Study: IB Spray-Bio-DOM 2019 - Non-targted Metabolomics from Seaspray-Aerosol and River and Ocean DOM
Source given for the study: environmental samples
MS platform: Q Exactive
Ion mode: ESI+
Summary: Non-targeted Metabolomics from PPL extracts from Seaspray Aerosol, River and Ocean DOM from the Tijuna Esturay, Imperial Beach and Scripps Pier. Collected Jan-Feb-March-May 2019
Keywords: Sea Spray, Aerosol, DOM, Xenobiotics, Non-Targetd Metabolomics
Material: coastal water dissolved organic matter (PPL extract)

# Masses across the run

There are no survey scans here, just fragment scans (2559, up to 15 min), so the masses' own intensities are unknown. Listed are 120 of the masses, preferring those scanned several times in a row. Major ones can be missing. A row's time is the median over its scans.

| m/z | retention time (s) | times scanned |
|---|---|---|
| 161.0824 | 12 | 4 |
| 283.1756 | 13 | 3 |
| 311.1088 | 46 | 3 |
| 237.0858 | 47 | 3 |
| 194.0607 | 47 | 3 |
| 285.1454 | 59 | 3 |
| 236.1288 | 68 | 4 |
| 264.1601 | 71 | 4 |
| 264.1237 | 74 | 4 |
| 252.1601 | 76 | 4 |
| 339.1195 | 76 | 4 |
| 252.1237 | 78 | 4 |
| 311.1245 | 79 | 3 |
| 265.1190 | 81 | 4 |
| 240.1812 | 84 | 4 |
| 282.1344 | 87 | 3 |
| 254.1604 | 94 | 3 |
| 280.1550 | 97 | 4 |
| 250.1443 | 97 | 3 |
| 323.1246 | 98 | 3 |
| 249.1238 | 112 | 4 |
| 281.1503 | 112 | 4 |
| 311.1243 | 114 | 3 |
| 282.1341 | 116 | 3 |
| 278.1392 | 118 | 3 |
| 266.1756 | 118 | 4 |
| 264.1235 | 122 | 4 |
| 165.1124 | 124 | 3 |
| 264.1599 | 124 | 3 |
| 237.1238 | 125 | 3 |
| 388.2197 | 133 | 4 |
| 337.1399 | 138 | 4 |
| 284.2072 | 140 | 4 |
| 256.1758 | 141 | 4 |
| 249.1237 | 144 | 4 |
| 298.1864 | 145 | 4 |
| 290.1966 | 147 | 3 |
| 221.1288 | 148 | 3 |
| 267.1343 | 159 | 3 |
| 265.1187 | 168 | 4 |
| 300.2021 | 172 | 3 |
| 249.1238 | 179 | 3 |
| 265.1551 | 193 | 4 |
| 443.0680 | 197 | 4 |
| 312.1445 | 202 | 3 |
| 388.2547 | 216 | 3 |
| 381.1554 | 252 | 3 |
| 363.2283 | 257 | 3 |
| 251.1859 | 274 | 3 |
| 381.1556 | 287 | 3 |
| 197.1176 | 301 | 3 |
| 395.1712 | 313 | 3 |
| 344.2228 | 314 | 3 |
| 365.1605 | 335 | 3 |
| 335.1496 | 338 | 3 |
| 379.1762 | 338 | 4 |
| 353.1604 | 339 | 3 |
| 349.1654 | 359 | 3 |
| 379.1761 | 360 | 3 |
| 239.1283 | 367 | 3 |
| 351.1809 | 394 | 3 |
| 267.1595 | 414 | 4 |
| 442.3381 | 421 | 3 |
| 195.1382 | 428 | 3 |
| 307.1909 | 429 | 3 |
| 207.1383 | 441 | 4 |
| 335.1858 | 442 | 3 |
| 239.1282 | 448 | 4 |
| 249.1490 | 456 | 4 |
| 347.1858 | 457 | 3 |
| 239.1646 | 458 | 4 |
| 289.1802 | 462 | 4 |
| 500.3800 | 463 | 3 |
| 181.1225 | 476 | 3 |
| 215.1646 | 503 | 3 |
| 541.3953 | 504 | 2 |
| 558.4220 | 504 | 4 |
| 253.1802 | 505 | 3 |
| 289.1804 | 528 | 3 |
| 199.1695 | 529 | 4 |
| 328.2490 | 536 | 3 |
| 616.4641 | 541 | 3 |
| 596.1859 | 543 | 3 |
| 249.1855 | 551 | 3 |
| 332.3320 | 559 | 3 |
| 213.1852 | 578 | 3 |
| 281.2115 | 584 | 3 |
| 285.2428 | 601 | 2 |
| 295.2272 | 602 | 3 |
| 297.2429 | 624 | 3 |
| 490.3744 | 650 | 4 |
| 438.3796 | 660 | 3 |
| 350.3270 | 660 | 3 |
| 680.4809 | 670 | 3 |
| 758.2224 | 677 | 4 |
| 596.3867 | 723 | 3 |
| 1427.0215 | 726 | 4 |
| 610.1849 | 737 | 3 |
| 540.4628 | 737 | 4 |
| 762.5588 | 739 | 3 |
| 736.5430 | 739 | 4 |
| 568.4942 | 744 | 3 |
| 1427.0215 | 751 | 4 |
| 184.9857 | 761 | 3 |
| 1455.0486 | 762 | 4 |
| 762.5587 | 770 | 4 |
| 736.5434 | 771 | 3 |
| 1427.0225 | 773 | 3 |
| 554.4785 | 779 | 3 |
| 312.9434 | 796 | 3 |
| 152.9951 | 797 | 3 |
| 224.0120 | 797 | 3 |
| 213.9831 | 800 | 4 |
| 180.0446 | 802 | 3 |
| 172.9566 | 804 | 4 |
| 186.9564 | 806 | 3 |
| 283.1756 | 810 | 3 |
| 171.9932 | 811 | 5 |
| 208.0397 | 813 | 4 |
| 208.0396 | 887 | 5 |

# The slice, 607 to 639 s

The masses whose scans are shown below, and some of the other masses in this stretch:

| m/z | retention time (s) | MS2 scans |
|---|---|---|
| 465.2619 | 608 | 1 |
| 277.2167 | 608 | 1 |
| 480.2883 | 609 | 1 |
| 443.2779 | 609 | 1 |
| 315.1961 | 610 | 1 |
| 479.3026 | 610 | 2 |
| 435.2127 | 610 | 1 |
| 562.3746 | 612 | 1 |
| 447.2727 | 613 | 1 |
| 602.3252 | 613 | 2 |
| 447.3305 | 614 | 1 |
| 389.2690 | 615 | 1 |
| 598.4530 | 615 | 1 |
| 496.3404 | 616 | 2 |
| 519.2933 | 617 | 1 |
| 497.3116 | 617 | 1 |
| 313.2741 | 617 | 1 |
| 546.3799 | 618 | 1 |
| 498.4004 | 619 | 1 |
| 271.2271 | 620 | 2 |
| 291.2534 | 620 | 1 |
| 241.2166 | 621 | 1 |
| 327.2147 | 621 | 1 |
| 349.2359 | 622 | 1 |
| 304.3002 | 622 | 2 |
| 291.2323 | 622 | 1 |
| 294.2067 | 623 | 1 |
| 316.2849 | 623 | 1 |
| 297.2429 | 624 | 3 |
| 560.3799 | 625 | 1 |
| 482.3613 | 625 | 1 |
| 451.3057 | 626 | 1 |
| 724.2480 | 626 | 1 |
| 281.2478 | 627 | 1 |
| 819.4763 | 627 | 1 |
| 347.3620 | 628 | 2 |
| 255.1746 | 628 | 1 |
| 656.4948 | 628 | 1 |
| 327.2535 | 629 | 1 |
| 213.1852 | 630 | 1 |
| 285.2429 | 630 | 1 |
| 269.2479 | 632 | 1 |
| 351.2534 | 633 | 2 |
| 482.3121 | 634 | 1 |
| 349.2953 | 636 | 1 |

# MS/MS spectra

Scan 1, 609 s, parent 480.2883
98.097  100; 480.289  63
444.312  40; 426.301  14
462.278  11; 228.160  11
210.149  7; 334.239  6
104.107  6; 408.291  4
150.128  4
Losses from the precursor: H2O to 462.278, HCl to 444.312. Ion C27H43ClNO4+, likely [M+H]+ of C27H42ClNO4; structure open.
Ranked candidates for C27H42ClNO4 [M+H]+:
  CC1(C)CN(C2CC3(C)C(CCC4C5CCC(C(=O)CCl)C5(C)CC(=O)C43)CC2O)CCO1, p=44%
  none of these, p=56%

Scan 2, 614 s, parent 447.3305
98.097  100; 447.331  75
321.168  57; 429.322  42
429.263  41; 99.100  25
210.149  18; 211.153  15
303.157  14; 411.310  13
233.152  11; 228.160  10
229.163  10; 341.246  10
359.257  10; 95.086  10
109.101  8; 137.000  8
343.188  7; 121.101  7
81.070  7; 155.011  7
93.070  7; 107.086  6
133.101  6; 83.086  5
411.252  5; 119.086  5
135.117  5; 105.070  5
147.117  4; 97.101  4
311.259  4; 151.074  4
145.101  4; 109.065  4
Losses from the precursor: 2 H2O to 411.310. Composition C27H44NO4+; not identified further. What was isolated is the M+1 isotope of that ion.

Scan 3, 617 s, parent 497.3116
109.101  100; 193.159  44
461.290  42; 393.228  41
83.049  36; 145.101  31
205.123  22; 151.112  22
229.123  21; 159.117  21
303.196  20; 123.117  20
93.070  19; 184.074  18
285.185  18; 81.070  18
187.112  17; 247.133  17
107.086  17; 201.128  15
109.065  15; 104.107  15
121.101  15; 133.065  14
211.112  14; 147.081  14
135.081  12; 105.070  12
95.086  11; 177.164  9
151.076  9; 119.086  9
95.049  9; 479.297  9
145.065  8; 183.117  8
Composition C27H45O8+; not identified further.

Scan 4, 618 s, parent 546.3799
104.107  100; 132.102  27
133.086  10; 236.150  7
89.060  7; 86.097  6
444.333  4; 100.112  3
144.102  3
Best ion formula, uncertain: C32H52NO6+. This scan alone may not settle the call.

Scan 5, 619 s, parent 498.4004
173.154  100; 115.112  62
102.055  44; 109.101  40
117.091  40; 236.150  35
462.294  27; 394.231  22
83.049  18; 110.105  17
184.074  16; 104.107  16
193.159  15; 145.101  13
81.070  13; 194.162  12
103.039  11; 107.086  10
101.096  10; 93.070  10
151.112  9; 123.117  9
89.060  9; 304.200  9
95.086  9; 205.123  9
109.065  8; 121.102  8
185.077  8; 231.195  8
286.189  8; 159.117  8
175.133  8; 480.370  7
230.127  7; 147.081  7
Composition C25H56NO8+; not identified further. Likely class: Organooxygen compounds.

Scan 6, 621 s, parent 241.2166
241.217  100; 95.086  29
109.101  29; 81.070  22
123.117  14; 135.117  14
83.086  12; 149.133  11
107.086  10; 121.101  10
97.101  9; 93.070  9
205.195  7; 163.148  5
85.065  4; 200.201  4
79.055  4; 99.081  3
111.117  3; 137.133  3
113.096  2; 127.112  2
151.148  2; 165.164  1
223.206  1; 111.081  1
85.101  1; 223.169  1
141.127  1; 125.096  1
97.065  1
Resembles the [M+H]+ spectrum of FA 20:2 (m/z 309.2788); the precursor differs by -C5H8. (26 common, 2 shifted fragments) Likely C15H28O2, observed as [M+H]+. Treat the relationship as a lead only.

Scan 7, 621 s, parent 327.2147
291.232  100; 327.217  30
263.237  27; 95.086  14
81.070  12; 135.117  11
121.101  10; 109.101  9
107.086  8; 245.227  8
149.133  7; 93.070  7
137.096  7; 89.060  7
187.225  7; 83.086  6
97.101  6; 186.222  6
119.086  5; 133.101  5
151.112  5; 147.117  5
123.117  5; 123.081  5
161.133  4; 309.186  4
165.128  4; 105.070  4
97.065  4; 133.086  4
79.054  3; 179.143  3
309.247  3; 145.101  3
By mass alone: 135.117 C10H15+, 121.101 C9H13+, 109.101 C8H13+, 95.086 C7H11+, 81.070 C6H9+. No formula scored well. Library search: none.

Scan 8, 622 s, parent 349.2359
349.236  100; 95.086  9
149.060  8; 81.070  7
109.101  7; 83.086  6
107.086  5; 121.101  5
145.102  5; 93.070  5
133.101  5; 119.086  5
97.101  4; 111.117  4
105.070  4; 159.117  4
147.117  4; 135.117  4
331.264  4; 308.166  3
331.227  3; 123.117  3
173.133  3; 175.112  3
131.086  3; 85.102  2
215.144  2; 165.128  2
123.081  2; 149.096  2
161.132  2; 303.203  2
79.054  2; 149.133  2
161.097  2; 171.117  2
Best ion formula, uncertain: C19H34NaO4+. This ion alone may not settle the call.

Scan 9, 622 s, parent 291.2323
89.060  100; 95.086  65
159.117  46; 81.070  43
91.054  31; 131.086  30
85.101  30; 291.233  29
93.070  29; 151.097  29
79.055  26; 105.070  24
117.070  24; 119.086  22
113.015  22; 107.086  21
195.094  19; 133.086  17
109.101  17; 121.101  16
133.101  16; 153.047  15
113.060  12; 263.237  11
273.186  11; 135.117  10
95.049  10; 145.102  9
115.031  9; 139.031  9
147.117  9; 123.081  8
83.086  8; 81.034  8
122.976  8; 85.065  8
Composition C19H31O2+; not identified further.

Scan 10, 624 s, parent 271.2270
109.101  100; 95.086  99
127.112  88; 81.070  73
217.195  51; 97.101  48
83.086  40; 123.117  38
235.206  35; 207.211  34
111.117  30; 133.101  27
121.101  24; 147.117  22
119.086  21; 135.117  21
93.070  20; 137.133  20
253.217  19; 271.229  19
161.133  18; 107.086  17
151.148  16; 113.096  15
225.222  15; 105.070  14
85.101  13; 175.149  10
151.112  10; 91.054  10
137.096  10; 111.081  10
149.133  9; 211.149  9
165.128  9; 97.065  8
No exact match. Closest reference: Nephromopsic acid, CCCCCCCCCCCCCC1OC(=O)C(C)C1C(=O)O ([M+H]+ 327.2530), shifted by -56.0262 (-C3H4O). (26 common, 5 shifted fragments) So [M+H]+ of C16H30O3. The link is tentative.

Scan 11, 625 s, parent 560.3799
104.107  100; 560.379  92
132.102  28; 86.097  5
By mass alone: 132.102 C6H14NO2+, 104.107 C5H14NO+, 86.097 C5H12N+. Often a marker: 104.107 (choline); isomers are possible. Tentative formulas, best first: C29H54NO9+ 0.87. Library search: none.

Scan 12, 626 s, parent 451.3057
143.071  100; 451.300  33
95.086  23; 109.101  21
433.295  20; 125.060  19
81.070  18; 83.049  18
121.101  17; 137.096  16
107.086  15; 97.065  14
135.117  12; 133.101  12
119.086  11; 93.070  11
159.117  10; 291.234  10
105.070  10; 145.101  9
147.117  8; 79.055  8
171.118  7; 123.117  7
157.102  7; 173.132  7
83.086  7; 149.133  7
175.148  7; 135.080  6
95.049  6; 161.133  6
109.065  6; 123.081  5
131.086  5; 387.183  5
Composition C26H43O6+; not identified further.

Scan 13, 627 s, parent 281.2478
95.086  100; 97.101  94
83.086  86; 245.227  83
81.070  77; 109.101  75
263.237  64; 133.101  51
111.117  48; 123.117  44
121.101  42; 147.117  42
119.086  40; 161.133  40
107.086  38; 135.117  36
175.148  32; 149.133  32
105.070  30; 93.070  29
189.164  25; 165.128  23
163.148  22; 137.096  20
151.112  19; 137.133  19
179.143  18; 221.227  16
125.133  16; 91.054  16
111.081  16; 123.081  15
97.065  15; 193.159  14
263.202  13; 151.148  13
Composition C18H33O2+; not identified further. Likely class: Fatty Acyls.

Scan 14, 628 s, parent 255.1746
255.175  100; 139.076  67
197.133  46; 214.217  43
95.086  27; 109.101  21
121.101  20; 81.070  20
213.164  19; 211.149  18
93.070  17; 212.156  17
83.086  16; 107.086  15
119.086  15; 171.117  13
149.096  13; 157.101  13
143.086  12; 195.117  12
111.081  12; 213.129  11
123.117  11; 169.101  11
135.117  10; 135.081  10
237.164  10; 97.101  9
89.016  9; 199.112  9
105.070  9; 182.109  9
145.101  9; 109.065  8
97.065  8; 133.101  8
Losses from the precursor: H2O to 237.164, C2H2O to 213.164, C3H6 to 213.129, C4H8 to 199.112. Composition C18H23O+; not identified further.

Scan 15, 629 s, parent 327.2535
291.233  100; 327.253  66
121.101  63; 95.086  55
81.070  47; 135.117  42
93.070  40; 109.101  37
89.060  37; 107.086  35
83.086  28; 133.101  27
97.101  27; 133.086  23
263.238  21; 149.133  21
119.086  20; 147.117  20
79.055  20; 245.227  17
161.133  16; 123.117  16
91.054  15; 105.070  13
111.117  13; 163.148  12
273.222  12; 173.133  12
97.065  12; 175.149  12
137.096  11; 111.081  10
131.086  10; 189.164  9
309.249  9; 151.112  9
Composition C19H35O4+; not identified further.

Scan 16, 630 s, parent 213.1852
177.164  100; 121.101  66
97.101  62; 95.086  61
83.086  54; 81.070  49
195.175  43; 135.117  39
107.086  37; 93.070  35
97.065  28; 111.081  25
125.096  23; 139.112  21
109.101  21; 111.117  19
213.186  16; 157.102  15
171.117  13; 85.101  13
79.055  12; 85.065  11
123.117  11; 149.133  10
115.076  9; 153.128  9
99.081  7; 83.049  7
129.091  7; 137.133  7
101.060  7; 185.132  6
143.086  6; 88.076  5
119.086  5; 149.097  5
Tentative: delta-Tridecalactone (C13H24O2, [M+H]+), CCCCCCCCC1CCCC(=O)O1, or a close isomer. (Lactones)

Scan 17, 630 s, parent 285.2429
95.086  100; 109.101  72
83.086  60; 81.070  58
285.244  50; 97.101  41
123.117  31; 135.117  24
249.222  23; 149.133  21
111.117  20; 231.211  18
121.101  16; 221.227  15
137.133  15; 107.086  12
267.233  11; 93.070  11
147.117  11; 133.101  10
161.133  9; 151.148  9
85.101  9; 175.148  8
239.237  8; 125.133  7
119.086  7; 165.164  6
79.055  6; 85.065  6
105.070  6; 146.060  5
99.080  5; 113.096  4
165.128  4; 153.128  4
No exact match. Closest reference: 8-hydroxy-8-(3-octyloxiran-2-yl)octanoic acid, CCCCCCCCC1OC1C(O)CCCCCCC(=O)O ([M+H]+ 315.2530), shifted by -30.0106 (-CH2O). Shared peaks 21, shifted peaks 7. So [M+H]+ of C17H32O3. Treat the relationship as a lead only.

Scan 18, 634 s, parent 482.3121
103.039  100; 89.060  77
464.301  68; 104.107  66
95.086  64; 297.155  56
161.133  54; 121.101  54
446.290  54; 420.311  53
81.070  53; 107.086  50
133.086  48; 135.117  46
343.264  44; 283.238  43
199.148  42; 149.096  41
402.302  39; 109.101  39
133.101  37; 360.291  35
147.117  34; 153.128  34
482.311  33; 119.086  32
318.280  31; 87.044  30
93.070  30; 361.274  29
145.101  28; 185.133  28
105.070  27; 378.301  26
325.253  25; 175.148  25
Best ion formula, uncertain: C26H44NO7+.

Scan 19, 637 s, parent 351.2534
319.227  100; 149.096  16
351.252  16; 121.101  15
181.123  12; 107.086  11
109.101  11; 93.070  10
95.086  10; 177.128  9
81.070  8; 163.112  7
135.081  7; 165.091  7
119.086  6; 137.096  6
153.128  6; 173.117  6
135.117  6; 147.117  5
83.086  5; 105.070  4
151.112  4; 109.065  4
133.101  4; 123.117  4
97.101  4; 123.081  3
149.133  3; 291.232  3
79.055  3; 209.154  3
Ion C21H35O4+, likely [M+H]+ of C21H34O4; structure open.

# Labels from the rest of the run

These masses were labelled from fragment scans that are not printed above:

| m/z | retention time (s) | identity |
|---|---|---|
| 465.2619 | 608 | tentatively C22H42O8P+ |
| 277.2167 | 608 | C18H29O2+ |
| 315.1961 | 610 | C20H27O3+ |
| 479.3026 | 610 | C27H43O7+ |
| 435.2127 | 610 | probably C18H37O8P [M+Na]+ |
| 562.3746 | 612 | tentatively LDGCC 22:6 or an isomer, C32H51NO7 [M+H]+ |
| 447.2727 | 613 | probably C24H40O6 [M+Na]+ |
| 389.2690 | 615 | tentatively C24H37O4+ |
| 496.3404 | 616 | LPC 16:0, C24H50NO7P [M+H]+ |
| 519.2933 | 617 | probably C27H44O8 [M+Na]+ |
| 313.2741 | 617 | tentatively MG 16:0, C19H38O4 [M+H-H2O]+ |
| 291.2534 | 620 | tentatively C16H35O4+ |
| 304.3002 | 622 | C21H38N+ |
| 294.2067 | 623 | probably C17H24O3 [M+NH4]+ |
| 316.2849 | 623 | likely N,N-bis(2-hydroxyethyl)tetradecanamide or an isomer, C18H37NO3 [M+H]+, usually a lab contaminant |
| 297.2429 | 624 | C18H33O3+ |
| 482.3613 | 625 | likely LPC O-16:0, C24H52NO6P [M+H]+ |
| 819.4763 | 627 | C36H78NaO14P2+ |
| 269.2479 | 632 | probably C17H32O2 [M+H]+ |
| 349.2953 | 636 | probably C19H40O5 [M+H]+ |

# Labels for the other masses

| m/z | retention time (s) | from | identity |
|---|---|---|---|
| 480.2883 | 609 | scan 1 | probably C27H42ClNO4 [M+H]+ |
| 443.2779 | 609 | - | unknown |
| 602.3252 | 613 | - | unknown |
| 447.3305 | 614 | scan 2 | perhaps an isotope peak of C27H44NO4+ |
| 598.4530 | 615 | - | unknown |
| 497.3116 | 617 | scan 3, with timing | probably [M+H]+ of the molecule that gives 519.2933 (C27H44O8) |
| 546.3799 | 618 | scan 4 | tentatively C32H52NO6+ |
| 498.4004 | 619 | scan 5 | C25H56NO8+ |
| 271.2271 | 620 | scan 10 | probably C16H30O3 [M+H]+ |
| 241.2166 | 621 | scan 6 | probably C15H28O2 [M+H]+ |
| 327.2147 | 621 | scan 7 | unknown |
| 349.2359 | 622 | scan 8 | tentatively C19H34NaO4+ |
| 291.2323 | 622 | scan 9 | C19H31O2+ |
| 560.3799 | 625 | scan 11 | unknown |
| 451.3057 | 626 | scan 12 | C26H43O6+ |
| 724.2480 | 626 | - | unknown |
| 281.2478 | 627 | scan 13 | C18H33O2+ |
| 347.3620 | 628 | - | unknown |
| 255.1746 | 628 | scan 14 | C18H23O+ |
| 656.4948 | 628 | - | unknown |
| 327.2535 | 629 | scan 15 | C19H35O4+ |
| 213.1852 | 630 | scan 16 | tentatively delta-Tridecalactone or an isomer, C13H24O2 [M+H]+ |
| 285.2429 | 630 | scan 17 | probably C17H32O3 [M+H]+ |
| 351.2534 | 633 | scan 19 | probably C21H34O4 [M+H]+ |
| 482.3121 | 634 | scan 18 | tentatively C26H44NO7+ |

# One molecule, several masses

- At 617 s, 2 masses probably come from one molecule, C27H44O8: 519.2933 [M+Na]+ and 497.3116 [M+H]+.